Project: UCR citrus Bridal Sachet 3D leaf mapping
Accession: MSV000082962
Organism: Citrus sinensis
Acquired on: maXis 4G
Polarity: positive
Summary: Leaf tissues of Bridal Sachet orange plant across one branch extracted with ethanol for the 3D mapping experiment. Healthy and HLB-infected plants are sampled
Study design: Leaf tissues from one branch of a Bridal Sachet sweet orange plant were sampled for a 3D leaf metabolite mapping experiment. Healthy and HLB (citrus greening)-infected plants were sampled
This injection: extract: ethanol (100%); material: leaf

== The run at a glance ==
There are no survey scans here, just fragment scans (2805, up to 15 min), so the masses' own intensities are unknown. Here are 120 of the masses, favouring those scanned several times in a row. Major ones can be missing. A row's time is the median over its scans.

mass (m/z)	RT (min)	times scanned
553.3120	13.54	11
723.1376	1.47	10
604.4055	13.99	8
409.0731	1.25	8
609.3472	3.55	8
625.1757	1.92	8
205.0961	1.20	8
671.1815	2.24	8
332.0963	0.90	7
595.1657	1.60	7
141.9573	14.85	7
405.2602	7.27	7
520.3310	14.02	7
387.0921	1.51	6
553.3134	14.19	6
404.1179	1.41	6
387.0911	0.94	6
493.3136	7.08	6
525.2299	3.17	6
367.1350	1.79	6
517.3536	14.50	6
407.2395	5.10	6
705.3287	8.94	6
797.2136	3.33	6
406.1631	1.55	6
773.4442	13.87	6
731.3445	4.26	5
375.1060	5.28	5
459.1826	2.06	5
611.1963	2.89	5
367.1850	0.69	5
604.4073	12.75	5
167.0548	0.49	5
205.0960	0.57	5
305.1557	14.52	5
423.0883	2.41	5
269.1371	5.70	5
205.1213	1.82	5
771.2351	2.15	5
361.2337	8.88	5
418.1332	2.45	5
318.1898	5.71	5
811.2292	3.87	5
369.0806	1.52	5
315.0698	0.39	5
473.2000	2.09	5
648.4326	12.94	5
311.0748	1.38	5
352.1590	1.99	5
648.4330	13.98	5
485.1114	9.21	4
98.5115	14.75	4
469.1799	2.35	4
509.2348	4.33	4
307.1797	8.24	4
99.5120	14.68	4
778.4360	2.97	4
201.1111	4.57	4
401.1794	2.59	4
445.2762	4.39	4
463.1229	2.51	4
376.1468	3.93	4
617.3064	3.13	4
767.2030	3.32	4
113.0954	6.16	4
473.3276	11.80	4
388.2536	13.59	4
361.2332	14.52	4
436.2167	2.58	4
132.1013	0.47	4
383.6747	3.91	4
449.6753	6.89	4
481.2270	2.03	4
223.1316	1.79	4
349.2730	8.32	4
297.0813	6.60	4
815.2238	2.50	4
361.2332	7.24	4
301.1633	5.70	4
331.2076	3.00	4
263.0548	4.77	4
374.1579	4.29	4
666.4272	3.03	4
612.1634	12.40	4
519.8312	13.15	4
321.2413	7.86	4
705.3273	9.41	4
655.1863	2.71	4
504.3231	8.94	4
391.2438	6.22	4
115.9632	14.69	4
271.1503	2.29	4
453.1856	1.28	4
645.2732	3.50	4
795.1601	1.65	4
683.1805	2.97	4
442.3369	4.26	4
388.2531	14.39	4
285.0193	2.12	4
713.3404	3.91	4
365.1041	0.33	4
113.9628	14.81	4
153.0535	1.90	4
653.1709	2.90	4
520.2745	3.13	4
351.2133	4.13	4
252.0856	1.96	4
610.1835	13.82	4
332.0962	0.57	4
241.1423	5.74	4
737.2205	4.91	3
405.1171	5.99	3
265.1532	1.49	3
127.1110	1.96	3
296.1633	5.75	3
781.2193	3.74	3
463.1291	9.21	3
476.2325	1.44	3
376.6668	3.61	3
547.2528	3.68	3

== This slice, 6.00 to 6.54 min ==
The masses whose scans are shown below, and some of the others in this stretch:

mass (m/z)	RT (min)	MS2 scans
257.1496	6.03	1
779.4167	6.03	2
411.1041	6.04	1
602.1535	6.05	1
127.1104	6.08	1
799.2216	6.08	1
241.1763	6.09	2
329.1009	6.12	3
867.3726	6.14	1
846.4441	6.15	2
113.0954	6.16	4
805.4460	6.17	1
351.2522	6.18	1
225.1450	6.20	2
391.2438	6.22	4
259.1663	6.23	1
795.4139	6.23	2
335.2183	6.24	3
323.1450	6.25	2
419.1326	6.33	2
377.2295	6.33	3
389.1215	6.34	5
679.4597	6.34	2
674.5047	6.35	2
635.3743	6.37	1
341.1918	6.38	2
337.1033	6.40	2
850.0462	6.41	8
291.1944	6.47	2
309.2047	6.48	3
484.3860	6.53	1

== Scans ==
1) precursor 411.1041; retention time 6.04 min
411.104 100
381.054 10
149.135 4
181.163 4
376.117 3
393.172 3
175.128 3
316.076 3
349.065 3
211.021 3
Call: Ion C20H20NaO8+, likely [M+Na]+ of C20H20O8; structure open.

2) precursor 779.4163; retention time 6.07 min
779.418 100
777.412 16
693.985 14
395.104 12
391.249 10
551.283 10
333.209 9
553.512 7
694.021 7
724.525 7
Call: Not annotated.

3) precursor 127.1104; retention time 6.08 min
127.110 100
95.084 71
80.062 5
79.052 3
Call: Tentative formulas, best first: C8H15O+, score 0.53. Losses from the precursor: CH4O to 95.084.

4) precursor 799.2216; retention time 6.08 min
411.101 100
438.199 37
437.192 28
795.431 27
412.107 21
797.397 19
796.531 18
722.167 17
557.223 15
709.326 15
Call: Elutes with scan 1, and together they fit one molecule, C20H20O8, as [M+Na]+ there and [2M+Na]+ here. That would make the ion C40H40NaO16+.
Ranked candidates for C20H20O8 [2M+Na]+: 11% 5-Demethylnobiletin, COc1ccc(-c2cc(=O)c3c(O)c(OC)c(OC)c(OC)c3o2)cc1OC | 89% something else

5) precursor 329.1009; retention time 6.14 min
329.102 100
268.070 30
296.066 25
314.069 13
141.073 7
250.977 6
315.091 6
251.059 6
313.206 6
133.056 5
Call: Ion C18H17O6+, likely [M+H]+ of C18H16O6; structure open.

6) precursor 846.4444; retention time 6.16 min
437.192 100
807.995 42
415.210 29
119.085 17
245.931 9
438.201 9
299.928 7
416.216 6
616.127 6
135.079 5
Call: Best ion formula, uncertain: C48H64NO12+. This ion alone may not settle the call. (p = 0.70).
Fragment ions: 119.085 C9H11+ | 135.079 C9H11O+ | 415.210 C24H31O6+ | 437.192 C26H29O6+

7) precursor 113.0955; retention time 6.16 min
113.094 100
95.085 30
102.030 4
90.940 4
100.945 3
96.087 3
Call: Ion C7H13O+, likely [M+H]+ of C7H12O; structure open. (p = 0.90).
Ranked candidates for C7H12O [M+H]+: 38% 2-methylcyclohexanone, CC1CCCCC1=O | 4% 5-Methyl-5-hexen-2-one, C=C(C)CCC(C)=O | 58% something else
Fragment ions: 95.085 C7H11+ loss of H2O

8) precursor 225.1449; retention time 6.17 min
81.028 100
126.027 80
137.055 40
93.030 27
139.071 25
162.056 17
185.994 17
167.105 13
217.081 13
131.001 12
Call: Best ion formula, uncertain: C11H22NaO3+. This ion alone may not settle the call. Much of the strong signal is not assigned to this ion.

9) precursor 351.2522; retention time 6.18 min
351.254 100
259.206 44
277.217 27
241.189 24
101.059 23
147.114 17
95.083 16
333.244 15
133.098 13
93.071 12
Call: Ion C21H35O4+, likely [M+H]+ of C21H34O4; structure open.

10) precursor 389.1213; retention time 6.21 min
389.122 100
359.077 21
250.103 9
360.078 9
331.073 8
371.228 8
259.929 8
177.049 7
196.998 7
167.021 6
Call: Best ion formula, uncertain: C20H21O8+. A better scan would help confirm this.

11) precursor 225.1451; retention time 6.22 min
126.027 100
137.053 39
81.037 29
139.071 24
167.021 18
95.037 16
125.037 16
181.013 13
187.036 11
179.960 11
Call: Ion formula C11H22NaO3+; adduct and structure open. This ion alone may not settle the call. Much of the strong signal is not assigned to this ion.

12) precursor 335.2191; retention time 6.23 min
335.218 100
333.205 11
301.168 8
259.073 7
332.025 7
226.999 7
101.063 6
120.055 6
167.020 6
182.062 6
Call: Best ion formula, uncertain: C18H32NaO4+. A better scan would help confirm this.

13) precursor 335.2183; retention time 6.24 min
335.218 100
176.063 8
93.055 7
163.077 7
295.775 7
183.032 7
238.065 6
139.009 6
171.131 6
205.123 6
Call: Best ion formula, uncertain: C18H32NaO4+. A better scan would help confirm this.

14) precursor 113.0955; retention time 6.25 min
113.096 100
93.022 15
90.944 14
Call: Ion formula C7H13O+; adduct and structure open. A better scan would help confirm this.

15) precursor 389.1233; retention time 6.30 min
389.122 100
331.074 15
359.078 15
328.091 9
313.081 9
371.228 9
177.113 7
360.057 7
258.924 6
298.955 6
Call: Best ion formula, uncertain: C20H21O8+.

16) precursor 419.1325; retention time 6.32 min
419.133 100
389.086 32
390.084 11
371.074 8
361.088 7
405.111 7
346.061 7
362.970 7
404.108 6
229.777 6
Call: Ion C21H23O9+, likely [M+H]+ of C21H22O9; structure open.

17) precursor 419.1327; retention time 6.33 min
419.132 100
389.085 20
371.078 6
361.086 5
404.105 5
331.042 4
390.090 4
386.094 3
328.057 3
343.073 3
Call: Ion C21H23O9+, likely [M+H]+ of C21H22O9; structure open.

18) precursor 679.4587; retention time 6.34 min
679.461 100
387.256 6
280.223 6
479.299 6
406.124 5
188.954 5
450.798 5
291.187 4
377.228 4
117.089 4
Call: Ion formula C33H68NaO12+; adduct and structure open. This ion alone may not settle the call.

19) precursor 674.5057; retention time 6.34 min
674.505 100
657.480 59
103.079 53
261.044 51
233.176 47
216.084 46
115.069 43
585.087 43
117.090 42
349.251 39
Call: Best ion formula, uncertain: C33H72NO12+. This ion alone may not settle the call. Much of the strong signal is not assigned to this ion.

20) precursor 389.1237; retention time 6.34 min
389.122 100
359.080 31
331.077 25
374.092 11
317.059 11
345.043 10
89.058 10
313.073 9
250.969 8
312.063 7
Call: Best ion formula, uncertain: C20H21O8+. A better scan would help confirm this.

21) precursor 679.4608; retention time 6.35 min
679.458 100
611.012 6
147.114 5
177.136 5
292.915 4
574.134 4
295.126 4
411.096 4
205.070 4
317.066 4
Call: Best ion formula, uncertain: C33H68NaO12+. This ion alone may not settle the call.

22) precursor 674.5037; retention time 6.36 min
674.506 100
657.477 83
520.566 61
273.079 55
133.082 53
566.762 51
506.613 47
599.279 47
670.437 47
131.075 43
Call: Best ion formula, uncertain: C33H72NO12+. This ion alone may not settle the call. Much of the strong signal is not assigned to this ion.

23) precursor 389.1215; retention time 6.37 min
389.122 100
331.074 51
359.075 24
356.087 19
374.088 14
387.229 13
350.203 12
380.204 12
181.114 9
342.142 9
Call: Best ion formula, uncertain: C20H21O8+.

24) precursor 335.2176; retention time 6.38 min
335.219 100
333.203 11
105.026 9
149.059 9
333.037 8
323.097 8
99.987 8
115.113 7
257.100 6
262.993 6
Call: Best ion formula, uncertain: C18H32NaO4+. A better scan would help confirm this.

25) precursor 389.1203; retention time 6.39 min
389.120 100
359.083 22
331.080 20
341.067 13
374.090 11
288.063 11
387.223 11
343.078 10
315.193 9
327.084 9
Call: Best ion formula, uncertain: C20H21O8+. A better scan would help confirm this.

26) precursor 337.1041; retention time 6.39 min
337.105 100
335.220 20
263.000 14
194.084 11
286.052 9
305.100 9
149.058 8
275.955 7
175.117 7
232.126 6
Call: Best ion formula, uncertain: C18H18NaO5+. This ion alone may not settle the call.

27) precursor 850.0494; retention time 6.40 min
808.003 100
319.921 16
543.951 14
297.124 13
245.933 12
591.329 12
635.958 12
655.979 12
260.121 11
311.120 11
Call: Losses from the precursor: C3H6 to 808.003.

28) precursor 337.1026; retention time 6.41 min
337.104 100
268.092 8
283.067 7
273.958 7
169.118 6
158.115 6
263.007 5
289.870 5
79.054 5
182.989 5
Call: Best ion formula, uncertain: C18H18NaO5+. This ion alone may not settle the call.

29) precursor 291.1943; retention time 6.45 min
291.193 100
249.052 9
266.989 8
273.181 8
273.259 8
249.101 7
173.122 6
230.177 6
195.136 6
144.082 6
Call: Best ion formula, uncertain: C18H27O3+. A better scan would help confirm this.

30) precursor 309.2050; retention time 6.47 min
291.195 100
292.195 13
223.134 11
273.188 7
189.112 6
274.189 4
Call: Ion C18H29O4+, likely [M+H]+ of C18H28O4; structure open. (p = 0.75).
Fragment ions: 189.112 C9H17O4+ | 291.195 C18H27O3+ loss of H2O

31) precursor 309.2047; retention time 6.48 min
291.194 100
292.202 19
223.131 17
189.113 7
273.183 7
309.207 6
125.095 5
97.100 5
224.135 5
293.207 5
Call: Ion C18H29O4+, likely [M+H]+ of C18H28O4; structure open. (p = 0.77).
Fragment ions: 97.100 C7H13+ | 125.095 C8H13O+ | 223.131 C13H19O3+ loss of C5H10O | 273.183 C18H25O2+ loss of 2 H2O | 291.194 C18H27O3+ loss of H2O | 309.207 precursor

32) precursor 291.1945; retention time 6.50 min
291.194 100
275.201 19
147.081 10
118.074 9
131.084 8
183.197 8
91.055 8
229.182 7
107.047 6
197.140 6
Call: Best ion formula, uncertain: C18H27O3+.

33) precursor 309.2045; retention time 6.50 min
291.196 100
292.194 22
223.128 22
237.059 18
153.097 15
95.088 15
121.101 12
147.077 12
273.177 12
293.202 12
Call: Best ion formula, uncertain: C18H29O4+. A better scan would help confirm this. Much of the strong signal is not assigned to this ion.

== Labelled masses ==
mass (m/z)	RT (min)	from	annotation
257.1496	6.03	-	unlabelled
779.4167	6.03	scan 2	unlabelled
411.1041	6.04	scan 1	probably C20H20O8 [M+Na]+
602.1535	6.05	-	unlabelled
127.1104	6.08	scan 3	unlabelled
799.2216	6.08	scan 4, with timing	probably [2M+Na]+ of the molecule that gives 411.1041 (C20H20O8)
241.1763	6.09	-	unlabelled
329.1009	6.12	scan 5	probably C18H16O6 [M+H]+
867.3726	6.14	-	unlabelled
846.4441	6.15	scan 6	tentatively C48H64NO12+
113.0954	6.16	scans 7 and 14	probably C7H12O [M+H]+
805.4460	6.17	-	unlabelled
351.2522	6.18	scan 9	probably C21H34O4 [M+H]+
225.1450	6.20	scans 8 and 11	tentatively C11H22NaO3+ (the spectrum may be mixed)
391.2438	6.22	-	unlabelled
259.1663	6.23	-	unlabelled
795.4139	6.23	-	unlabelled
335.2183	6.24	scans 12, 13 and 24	tentatively C18H32NaO4+
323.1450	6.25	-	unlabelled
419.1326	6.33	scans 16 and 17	probably C21H22O9 [M+H]+
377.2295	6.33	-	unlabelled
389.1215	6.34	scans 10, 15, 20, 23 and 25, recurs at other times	tentatively C20H21O8+ (perhaps background, or a peak's tail)
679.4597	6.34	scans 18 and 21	probably C33H68NaO12+
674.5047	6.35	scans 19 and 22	tentatively C33H72NO12+ (the spectrum may be mixed)
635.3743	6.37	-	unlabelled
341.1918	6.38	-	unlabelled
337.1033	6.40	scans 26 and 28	tentatively C18H18NaO5+
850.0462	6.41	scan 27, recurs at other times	unlabelled (perhaps background, or a peak's tail)
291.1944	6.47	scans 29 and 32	tentatively C18H27O3+
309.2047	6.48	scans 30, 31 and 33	probably C18H28O4 [M+H]+
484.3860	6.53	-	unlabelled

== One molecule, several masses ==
- At 6.04 min, 2 masses probably come from one molecule, C20H20O8: 411.1041 [M+Na]+ and 799.2216 [2M+Na]+.